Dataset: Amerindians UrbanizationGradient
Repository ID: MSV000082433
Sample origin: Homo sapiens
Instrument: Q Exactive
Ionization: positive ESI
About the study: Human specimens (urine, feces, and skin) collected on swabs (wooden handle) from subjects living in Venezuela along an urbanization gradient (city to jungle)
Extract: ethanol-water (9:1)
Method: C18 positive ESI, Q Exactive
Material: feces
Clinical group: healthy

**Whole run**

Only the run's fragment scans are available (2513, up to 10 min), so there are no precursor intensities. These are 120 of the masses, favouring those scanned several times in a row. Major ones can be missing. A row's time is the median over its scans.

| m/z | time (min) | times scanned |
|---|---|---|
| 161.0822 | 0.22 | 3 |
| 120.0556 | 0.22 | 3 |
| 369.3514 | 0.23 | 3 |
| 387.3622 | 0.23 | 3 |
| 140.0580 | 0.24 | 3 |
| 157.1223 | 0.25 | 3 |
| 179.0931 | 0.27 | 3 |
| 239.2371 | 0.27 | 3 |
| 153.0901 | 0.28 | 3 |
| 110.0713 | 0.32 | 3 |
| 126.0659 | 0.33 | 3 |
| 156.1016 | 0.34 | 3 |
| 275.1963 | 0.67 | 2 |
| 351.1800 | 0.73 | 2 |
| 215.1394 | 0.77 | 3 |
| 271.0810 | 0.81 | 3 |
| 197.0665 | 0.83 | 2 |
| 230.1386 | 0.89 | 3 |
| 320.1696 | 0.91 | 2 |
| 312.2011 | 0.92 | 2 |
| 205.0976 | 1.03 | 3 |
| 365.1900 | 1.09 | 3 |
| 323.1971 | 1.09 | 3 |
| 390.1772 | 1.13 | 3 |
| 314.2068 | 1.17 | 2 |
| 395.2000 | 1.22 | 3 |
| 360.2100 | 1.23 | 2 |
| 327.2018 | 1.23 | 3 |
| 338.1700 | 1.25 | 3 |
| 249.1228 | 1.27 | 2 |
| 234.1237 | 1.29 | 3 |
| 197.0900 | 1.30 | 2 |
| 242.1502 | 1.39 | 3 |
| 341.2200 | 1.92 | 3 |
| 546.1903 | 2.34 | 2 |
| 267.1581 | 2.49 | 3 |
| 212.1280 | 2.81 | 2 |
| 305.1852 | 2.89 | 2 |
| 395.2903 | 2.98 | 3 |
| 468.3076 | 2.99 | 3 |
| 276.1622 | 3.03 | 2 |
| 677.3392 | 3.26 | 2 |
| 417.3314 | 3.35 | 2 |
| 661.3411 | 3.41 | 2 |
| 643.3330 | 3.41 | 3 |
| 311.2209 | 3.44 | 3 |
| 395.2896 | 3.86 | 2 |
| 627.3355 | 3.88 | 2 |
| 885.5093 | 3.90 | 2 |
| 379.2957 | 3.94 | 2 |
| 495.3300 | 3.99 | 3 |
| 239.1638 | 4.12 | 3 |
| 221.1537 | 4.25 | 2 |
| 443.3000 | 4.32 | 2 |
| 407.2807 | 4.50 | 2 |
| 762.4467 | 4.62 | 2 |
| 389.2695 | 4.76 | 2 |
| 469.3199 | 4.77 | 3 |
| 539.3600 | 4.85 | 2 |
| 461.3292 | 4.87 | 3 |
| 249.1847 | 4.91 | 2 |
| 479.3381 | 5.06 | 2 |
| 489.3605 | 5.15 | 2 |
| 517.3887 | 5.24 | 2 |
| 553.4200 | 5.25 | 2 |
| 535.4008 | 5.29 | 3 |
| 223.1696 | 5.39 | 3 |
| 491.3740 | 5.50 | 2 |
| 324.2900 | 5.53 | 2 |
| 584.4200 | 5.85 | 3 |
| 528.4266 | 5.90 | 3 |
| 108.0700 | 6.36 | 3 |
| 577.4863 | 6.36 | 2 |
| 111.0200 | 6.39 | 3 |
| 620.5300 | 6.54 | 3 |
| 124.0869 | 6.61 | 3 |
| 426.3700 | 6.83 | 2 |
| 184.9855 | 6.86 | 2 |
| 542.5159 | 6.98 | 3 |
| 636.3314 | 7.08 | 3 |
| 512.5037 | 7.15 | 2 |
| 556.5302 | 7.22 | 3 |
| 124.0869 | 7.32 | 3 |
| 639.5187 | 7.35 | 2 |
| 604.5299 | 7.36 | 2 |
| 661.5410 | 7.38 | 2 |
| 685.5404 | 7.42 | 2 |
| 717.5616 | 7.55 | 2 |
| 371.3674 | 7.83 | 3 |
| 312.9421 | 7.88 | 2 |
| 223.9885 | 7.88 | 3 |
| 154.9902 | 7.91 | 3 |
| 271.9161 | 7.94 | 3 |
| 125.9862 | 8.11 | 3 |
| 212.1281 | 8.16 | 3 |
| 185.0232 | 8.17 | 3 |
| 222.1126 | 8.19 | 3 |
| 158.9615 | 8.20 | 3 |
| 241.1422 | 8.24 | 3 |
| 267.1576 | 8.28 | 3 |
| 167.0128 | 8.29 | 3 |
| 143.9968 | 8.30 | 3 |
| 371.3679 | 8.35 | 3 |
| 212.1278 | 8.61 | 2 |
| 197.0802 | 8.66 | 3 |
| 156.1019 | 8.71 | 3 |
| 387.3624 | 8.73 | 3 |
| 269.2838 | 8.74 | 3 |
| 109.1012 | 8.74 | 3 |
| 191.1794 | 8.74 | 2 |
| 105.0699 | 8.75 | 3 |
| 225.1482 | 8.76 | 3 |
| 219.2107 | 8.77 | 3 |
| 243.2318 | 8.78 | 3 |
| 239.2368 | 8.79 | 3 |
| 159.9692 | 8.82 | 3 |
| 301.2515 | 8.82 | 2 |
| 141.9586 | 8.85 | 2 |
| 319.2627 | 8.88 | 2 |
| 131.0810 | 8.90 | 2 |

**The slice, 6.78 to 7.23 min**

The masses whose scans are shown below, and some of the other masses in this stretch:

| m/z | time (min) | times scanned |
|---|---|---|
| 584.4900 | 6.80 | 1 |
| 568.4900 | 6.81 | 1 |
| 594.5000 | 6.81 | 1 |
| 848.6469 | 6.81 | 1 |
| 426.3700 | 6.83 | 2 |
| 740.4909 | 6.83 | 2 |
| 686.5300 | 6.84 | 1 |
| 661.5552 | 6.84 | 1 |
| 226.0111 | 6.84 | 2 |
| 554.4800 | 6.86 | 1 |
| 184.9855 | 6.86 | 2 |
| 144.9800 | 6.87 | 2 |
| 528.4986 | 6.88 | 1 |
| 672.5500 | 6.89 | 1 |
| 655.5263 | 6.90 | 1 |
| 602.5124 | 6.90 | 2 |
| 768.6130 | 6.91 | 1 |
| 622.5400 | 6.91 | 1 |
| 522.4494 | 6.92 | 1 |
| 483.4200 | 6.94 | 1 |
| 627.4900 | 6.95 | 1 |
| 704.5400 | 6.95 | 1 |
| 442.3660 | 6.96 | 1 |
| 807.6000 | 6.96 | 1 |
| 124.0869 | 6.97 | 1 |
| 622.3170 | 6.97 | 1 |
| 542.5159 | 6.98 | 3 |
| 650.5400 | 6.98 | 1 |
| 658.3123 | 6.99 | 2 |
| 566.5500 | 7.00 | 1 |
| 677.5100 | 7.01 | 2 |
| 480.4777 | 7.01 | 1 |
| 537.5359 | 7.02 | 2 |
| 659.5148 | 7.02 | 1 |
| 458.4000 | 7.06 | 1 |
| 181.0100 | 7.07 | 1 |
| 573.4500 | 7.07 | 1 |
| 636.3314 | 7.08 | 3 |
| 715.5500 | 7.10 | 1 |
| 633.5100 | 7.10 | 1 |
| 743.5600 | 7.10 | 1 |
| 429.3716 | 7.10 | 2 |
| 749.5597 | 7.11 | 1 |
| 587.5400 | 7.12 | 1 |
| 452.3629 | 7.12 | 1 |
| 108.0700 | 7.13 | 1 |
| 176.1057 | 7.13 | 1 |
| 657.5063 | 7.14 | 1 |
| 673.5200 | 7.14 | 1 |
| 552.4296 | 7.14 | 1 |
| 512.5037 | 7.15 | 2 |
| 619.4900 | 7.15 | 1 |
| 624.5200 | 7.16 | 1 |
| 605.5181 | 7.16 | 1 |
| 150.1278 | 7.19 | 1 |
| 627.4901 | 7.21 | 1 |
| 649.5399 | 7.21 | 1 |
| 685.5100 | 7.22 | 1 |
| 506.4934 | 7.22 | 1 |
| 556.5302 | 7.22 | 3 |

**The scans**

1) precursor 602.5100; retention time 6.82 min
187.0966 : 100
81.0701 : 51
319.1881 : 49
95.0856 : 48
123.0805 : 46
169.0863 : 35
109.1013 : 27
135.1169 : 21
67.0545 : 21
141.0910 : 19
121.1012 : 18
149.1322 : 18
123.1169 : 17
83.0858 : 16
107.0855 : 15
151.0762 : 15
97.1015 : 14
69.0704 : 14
Tentative composition C38H68NO4+. This scan alone may not settle the call. Estimated probability 0.67.
Annotated peaks: m/z 67.0545 C5H7+ | m/z 69.0704 C5H9+ | m/z 81.0701 C6H9+ | m/z 83.0858 C6H11+ | m/z 95.0856 C7H11+ | m/z 97.1015 C7H13+ | m/z 107.0855 C8H11+ | m/z 109.1013 C8H13+ | m/z 123.0805 C8H11O+ | m/z 123.1169 C9H15+ | m/z 135.1169 C10H15+ | m/z 141.0910 C8H13O2+ | m/z 149.1322 C11H17+ | m/z 151.0762 C9H11O2+ | m/z 169.0863 C9H13O3+ | m/z 187.0966 C9H15O4+

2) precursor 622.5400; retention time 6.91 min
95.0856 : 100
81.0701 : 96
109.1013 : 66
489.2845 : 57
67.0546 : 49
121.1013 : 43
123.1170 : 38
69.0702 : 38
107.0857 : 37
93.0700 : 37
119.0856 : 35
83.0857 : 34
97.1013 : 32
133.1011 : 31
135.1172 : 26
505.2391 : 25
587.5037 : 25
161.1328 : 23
Ion formula C38H72NO5+; adduct and structure open. Estimated probability 0.92.
Annotated peaks: m/z 67.0546 C5H7+ | m/z 69.0702 C5H9+ | m/z 81.0701 C6H9+ | m/z 83.0857 C6H11+ | m/z 93.0700 C7H9+ | m/z 95.0856 C7H11+ | m/z 97.1013 C7H13+ | m/z 107.0857 C8H11+ | m/z 109.1013 C8H13+ | m/z 119.0856 C9H11+ | m/z 123.1170 C9H15+ | m/z 135.1172 C10H15+ | m/z 161.1328 C12H17+ | m/z 587.5037 C38H67O4+ (H2O + NH3 lost)

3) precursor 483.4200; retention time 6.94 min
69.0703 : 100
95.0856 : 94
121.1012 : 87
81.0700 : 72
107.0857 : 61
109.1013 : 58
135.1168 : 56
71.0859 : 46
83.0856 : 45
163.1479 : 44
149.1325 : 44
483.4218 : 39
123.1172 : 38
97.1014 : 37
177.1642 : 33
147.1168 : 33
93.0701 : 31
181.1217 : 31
Likely formula C33H54O2 ([M+H]+, ion C33H55O2+). Estimated probability 0.84.
Annotated peaks: m/z 69.0703 C5H9+ | m/z 71.0859 C5H11+ | m/z 81.0700 C6H9+ | m/z 83.0856 C6H11+ | m/z 93.0701 C7H9+ | m/z 95.0856 C7H11+ | m/z 97.1014 C7H13+ | m/z 107.0857 C8H11+ | m/z 109.1013 C8H13+ | m/z 123.1172 C9H15+ | m/z 135.1168 C10H15+ | m/z 147.1168 C11H15+ | m/z 149.1325 C11H17+ | m/z 163.1479 C12H19+ | m/z 177.1642 C13H21+ | m/z 181.1217 C11H17O2+ | m/z 483.4218 C33H55O2+ (precursor)

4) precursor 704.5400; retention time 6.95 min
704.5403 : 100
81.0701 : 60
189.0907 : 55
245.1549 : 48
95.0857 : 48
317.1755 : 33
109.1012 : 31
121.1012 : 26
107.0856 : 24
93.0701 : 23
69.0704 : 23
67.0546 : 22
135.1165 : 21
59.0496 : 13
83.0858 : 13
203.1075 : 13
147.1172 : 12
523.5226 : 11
By mass alone: 147.1172 C11H15+, 135.1165 C10H15+, 109.1012 C8H13+, 107.0856 C8H11+, 95.0857 C7H11+, 93.0701 C7H9+, 83.0858 C6H11+, 81.0701 C6H9+, 69.0704 C5H9+, 67.0546 C5H7+, 59.0496 C3H7O+. Formula: undetermined. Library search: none.

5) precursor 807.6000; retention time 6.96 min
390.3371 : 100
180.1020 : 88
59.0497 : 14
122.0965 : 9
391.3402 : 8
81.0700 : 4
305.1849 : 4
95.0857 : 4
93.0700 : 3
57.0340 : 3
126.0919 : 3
By mass alone: 122.0965 C8H12N+, 59.0497 C3H7O+. Formula: undetermined. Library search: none.

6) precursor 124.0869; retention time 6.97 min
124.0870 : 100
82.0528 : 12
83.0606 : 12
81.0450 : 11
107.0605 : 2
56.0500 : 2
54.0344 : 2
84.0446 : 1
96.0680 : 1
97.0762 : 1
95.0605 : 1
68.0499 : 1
Ion formula C6H10N3+; adduct and structure open. Estimated probability 1.00.
Annotated peaks: m/z 54.0344 C3H4N+ (C3H6N2 lost) | m/z 56.0500 C3H6N+ (C3H4N2 lost) | m/z 68.0499 C4H6N+ (C2H4N2 lost) | m/z 81.0450 C4H5N2+ (C2H5N lost) | m/z 83.0606 C4H7N2+ (C2H3N lost) | m/z 95.0605 C5H7N2+ (CH3N lost) | m/z 97.0762 C5H9N2+ (HCN lost) | m/z 107.0605 C6H7N2+ (NH3 lost) | m/z 124.0870 C6H10N3+ (precursor)

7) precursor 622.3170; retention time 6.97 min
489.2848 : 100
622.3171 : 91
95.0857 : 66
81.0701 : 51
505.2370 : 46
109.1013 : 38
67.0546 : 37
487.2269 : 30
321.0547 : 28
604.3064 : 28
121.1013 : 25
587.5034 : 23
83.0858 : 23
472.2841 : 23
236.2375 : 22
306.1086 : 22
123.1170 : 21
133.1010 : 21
Mass differences fit H2O to 604.3064. By mass alone: 123.1170 C9H15+, 109.1013 C8H13+, 95.0857 C7H11+, 83.0858 C6H11+, 81.0701 C6H9+, 67.0546 C5H7+. Formula candidates: C39H44NO6+ 0.37; C32H49NO9P+ 0.33. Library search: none.

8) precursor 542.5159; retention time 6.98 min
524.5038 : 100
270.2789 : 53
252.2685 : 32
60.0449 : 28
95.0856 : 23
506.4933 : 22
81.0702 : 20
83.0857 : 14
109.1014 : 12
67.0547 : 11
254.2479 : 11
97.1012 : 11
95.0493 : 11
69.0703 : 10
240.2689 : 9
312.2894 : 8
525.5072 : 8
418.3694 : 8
Likely formula C33H67NO4 ([M+H]+, ion C33H68NO4+). Estimated probability 0.97.
Annotated peaks: m/z 60.0449 C2H6NO+ | m/z 67.0547 C5H7+ | m/z 69.0703 C5H9+ | m/z 81.0702 C6H9+ | m/z 83.0857 C6H11+ | m/z 95.0493 C6H7O+ | m/z 95.0856 C7H11+ | m/z 97.1012 C7H13+ | m/z 109.1014 C8H13+ | m/z 240.2689 C16H34N+ | m/z 252.2685 C17H34N+ | m/z 254.2479 C16H32NO+ | m/z 270.2789 C17H36NO+ | m/z 312.2894 C19H38NO2+ | m/z 506.4933 C33H64NO2+ (2 H2O lost) | m/z 524.5038 C33H66NO3+ (H2O lost)

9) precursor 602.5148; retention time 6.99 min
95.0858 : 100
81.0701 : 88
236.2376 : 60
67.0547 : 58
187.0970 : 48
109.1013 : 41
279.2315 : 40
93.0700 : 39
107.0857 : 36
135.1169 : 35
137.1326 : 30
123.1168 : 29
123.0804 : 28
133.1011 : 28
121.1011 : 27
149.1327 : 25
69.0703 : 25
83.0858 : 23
Level 4: C38H68NO4+.
Annotated peaks: m/z 67.0547 C5H7+ | m/z 69.0703 C5H9+ | m/z 81.0701 C6H9+ | m/z 83.0858 C6H11+ | m/z 93.0700 C7H9+ | m/z 95.0858 C7H11+ | m/z 107.0857 C8H11+ | m/z 109.1013 C8H13+ | m/z 123.0804 C8H11O+ | m/z 123.1168 C9H15+ | m/z 135.1169 C10H15+ | m/z 137.1326 C10H17+ | m/z 149.1327 C11H17+ | m/z 187.0970 C9H15O4+ | m/z 236.2376 C16H30N+ | m/z 279.2315 C18H31O2+

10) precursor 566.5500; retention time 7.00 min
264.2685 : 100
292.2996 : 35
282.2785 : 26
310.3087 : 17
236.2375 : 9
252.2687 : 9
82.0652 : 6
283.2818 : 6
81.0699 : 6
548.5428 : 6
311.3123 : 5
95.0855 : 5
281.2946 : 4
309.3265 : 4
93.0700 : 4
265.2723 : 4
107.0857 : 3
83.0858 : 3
Cer 36:1;O2, C36H71NO3, [M+H]+; ceramide by its class-specific fragments.
Annotated peaks: m/z 81.0699 C6H9+ | m/z 82.0652 C5H8N+ | m/z 93.0700 C7H9+ | m/z 95.0855 C7H11+ | m/z 236.2375 C16H30N+ | m/z 252.2687 C17H34N+ | m/z 264.2685 C18H34N+ | m/z 282.2785 C18H36NO+ | m/z 292.2996 C20H38N+ | m/z 310.3087 C20H40NO+ | m/z 548.5428 C36H70NO2+ (H2O lost)

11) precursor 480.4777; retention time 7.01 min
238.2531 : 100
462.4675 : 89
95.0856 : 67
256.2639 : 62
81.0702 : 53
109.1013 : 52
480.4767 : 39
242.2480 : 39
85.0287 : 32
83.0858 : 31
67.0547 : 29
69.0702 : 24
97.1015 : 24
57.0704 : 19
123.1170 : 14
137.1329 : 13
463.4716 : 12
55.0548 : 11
Ion formula C31H62NO2+; adduct and structure open. Estimated probability 1.00.
Annotated peaks: m/z 55.0548 C4H7+ | m/z 57.0704 C4H9+ | m/z 67.0547 C5H7+ | m/z 69.0702 C5H9+ | m/z 81.0702 C6H9+ | m/z 83.0858 C6H11+ | m/z 85.0287 C4H5O2+ | m/z 95.0856 C7H11+ | m/z 97.1015 C7H13+ | m/z 109.1013 C8H13+ | m/z 123.1170 C9H15+ | m/z 137.1329 C10H17+ | m/z 238.2531 C16H32N+ | m/z 242.2480 C15H32NO+ | m/z 256.2639 C16H34NO+ | m/z 462.4675 C31H60NO+ (H2O lost) | m/z 480.4767 C31H62NO2+ (precursor)

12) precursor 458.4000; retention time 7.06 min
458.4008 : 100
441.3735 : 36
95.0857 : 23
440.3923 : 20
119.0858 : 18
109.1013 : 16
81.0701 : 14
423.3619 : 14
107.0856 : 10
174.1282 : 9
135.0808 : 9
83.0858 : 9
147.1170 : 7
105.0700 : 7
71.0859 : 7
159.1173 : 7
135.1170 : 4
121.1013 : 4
Likely formula C30H51NO2 ([M+H]+, ion C30H52NO2+). Estimated probability 0.74.
Annotated peaks: m/z 71.0859 C5H11+ | m/z 81.0701 C6H9+ | m/z 83.0858 C6H11+ | m/z 95.0857 C7H11+ | m/z 105.0700 C8H9+ | m/z 107.0856 C8H11+ | m/z 109.1013 C8H13+ | m/z 119.0858 C9H11+ | m/z 135.0808 C9H11O+ | m/z 135.1170 C10H15+ | m/z 147.1170 C11H15+ | m/z 159.1173 C12H15+ | m/z 174.1282 C12H16N+ | m/z 423.3619 C30H47O+ (H2O + NH3 lost) | m/z 441.3735 C30H49O2+ (NH3 lost) | m/z 458.4008 C30H52NO2+ (precursor)

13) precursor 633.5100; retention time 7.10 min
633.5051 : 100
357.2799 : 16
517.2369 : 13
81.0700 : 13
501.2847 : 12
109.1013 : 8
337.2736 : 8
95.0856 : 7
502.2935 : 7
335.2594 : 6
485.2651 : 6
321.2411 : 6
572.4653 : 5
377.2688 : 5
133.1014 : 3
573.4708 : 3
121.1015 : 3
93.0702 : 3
By mass alone: 109.1013 C8H13+, 95.0856 C7H11+, 93.0702 C7H9+, 81.0700 C6H9+. Formula: undetermined. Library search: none.

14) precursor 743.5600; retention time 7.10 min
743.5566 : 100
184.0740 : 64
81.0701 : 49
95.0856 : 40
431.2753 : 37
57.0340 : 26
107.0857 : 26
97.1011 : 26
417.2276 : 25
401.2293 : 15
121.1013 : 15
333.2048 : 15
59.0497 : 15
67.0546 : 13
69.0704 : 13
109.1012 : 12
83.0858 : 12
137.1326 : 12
By mass alone: 137.1326 C10H17+, 109.1012 C8H13+, 107.0857 C8H11+, 97.1011 C7H13+, 95.0856 C7H11+, 83.0858 C6H11+, 81.0701 C6H9+, 69.0704 C5H9+, 67.0546 C5H7+, 59.0497 C3H7O+, 57.0340 C3H5O+. Formula: undetermined. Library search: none.

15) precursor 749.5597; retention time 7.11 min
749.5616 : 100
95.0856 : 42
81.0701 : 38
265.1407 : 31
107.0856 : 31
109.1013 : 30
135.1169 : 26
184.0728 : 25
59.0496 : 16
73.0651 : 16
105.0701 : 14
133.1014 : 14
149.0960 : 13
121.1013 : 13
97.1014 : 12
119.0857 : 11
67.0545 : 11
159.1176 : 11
By mass alone: 159.1176 C12H15+, 135.1169 C10H15+, 119.0857 C9H11+, 109.1013 C8H13+, 107.0856 C8H11+, 105.0701 C8H9+, 97.1014 C7H13+, 95.0856 C7H11+, 81.0701 C6H9+, 73.0651 C4H9O+, 67.0545 C5H7+, 59.0496 C3H7O+. Formula candidates: C43H78N2O6P+ 0.16. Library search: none.

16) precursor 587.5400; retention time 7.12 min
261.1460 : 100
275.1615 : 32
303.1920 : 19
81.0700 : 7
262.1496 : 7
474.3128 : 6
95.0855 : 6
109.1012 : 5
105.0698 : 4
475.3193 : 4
By mass alone: 95.0855 C7H11+, 81.0700 C6H9+. Formula: undetermined. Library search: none.

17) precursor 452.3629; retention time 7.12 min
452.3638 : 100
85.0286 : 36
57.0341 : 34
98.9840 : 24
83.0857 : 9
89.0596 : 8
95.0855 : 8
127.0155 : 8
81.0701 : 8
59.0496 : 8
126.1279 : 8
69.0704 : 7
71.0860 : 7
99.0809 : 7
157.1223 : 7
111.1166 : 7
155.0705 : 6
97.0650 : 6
By mass alone: 126.1279 C8H16N+, 111.1166 C8H15+, 99.0809 C6H11O+, 95.0855 C7H11+, 89.0596 C4H9O2+, 85.0286 C4H5O2+, 83.0857 C6H11+, 81.0701 C6H9+, 71.0860 C5H11+, 69.0704 C5H9+, 59.0496 C3H7O+, 57.0341 C3H5O+. Commonly read as 89.0596 (polyethylene glycol unit), though other structures fit. Formula: undetermined. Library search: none.

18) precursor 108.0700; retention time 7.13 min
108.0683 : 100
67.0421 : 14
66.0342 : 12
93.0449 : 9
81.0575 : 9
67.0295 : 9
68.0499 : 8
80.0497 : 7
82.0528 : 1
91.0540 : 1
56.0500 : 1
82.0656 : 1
By mass alone: 93.0449 C5H5N2+, 80.0497 C5H6N+, 68.0499 C4H6N+, 67.0295 C3H3N2+, 66.0342 C4H4N+. Formula: undetermined. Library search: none.

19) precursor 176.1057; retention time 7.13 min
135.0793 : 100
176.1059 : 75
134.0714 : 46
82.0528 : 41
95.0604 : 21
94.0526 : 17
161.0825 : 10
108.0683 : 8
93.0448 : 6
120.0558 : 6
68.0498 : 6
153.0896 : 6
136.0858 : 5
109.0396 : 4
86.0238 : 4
By mass alone: 68.0498 C4H6N+. Formula: undetermined. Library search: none.

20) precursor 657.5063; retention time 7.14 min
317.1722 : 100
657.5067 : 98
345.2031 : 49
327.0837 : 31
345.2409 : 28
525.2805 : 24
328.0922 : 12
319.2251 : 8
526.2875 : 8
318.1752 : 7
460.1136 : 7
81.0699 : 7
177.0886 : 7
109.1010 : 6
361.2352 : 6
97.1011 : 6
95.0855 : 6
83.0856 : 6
Tentative composition C39H70NaO6+.
Annotated peaks: m/z 81.0699 C6H9+ | m/z 83.0856 C6H11+ | m/z 95.0855 C7H11+ | m/z 97.1011 C7H13+ | m/z 109.1010 C8H13+ | m/z 177.0886 C9H14NaO2+ | m/z 317.1722 C17H26NaO4+ | m/z 345.2031 C19H30NaO4+ | m/z 361.2352 C20H34NaO4+ | m/z 657.5067 C39H70NaO6+ (precursor)

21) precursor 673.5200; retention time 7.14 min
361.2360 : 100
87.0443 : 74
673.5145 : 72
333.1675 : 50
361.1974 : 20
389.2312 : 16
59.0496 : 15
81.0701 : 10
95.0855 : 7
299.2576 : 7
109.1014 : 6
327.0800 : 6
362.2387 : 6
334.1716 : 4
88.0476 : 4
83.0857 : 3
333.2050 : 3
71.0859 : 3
By mass alone: 109.1014 C8H13+, 95.0855 C7H11+, 87.0443 C4H7O2+, 81.0701 C6H9+, 59.0496 C3H7O+. Formula: undetermined. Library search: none.

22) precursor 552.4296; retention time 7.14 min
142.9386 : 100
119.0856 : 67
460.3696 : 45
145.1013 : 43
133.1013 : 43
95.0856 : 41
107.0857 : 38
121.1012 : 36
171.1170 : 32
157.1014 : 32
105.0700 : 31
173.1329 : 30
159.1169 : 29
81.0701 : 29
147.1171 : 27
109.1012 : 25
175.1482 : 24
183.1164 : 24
By mass alone: 173.1329 C13H17+, 171.1170 C13H15+, 159.1169 C12H15+, 157.1014 C12H13+, 147.1171 C11H15+, 145.1013 C11H13+, 119.0856 C9H11+, 109.1012 C8H13+, 107.0857 C8H11+, 105.0700 C8H9+, 95.0856 C7H11+, 81.0701 C6H9+. Formula: undetermined. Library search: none.

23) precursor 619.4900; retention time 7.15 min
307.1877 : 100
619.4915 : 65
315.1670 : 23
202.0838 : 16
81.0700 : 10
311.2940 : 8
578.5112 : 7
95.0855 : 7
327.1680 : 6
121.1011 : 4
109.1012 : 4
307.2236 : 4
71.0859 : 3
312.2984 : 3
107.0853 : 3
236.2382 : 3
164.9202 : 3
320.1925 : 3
Tentative composition C36H68NaO6+. Estimated probability 0.63.
Annotated peaks: m/z 81.0700 C6H9+ | m/z 95.0855 C7H11+ | m/z 307.1877 C16H28NaO4+ | m/z 311.2940 C20H39O2+ | m/z 619.4915 C36H68NaO6+ (precursor)

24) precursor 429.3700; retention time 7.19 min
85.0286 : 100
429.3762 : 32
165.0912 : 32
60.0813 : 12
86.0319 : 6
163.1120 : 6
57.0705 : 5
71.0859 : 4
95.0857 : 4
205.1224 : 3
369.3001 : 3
Tentative composition C29H49O2+. This scan alone may not settle the call. Estimated probability 0.88.
Annotated peaks: m/z 57.0705 C4H9+ | m/z 71.0859 C5H11+ | m/z 85.0286 C4H5O2+ | m/z 163.1120 C11H15O+ | m/z 165.0912 C10H13O2+ | m/z 429.3762 C29H49O2+ (precursor)
Ranked candidates for C29H48O2 [M+H]+: Cc1c(C)c2c(c(C)c1O)CCC(C)(C=CCC(C)CCCC(C)CCCC(C)C)O2 0.21 | none of these 0.79

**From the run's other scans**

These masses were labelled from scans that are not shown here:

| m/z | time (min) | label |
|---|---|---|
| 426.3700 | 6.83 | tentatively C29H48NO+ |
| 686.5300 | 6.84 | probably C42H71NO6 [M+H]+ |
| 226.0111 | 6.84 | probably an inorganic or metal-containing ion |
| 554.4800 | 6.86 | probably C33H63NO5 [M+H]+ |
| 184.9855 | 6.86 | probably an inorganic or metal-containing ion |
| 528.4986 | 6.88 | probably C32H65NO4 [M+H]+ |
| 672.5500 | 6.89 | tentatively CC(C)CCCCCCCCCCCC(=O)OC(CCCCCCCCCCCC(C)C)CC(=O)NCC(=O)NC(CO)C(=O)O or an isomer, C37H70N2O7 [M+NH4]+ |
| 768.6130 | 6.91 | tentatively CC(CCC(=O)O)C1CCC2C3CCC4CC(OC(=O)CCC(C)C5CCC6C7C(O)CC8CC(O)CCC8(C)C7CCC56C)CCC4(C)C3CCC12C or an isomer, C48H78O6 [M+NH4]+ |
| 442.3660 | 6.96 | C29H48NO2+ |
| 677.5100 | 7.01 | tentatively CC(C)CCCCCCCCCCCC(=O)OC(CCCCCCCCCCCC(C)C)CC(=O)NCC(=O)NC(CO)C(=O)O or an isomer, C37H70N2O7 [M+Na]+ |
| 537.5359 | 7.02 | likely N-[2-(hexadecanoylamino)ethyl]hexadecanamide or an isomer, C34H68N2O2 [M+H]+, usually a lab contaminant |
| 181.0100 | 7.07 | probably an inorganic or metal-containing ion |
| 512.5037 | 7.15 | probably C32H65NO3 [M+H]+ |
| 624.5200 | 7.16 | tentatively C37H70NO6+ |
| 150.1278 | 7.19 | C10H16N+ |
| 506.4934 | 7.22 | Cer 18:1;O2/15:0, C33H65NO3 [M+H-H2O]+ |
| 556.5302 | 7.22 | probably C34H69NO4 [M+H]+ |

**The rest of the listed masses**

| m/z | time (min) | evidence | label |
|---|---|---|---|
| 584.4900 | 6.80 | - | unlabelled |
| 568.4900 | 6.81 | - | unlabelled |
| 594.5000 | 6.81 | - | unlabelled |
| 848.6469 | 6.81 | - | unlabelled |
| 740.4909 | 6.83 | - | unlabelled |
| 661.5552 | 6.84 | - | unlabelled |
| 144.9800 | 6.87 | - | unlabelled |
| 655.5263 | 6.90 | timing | probably [M+H]+ of the molecule that gives 672.5500 (C37H70N2O7) |
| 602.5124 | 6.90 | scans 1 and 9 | tentatively C38H68NO4+ |
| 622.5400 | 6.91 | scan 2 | C38H72NO5+ |
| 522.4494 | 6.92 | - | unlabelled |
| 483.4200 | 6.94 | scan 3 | probably C33H54O2 [M+H]+ |
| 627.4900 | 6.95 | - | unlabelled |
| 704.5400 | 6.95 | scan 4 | unlabelled |
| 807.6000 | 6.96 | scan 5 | unlabelled |
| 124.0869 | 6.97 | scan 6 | C6H10N3+ |
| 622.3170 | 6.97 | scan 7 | unlabelled |
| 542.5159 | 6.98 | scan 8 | probably C33H67NO4 [M+H]+ |
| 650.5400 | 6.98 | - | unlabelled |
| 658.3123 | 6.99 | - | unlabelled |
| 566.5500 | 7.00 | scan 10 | Cer 36:1;O2, C36H71NO3 [M+H]+ |
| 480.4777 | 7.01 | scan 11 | C31H62NO2+ |
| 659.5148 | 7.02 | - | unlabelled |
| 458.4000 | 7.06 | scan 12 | probably C30H51NO2 [M+H]+ |
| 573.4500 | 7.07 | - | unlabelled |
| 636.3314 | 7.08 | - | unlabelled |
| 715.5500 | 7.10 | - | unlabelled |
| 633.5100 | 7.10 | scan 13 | unlabelled |
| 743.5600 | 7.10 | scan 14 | unlabelled |
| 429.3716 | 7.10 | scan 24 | tentatively C29H49O2+ |
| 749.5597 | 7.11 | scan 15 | unlabelled |
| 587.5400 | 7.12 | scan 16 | unlabelled |
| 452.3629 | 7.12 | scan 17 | unlabelled |
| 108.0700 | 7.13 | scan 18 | unlabelled |
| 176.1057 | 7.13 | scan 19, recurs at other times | unlabelled (perhaps background, or a peak's tail) |
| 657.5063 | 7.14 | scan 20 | tentatively C39H70NaO6+ |
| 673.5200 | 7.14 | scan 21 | unlabelled |
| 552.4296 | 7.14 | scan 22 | unlabelled |
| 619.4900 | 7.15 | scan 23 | tentatively C36H68NaO6+ |
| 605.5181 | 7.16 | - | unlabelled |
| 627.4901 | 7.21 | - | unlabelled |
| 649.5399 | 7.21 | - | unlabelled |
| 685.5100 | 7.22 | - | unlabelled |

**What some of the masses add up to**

- At 6.89 min, 2 masses probably come from one molecule, tentatively CC(C)CCCCCCCCCCCC(=O)OC(CCCCCCCCCCCC(C)C)CC(=O)NCC(=O)NC(CO)C(=O)O or an isomer (C37H70N2O7): 672.5500 [M+NH4]+ and 655.5263 [M+H]+.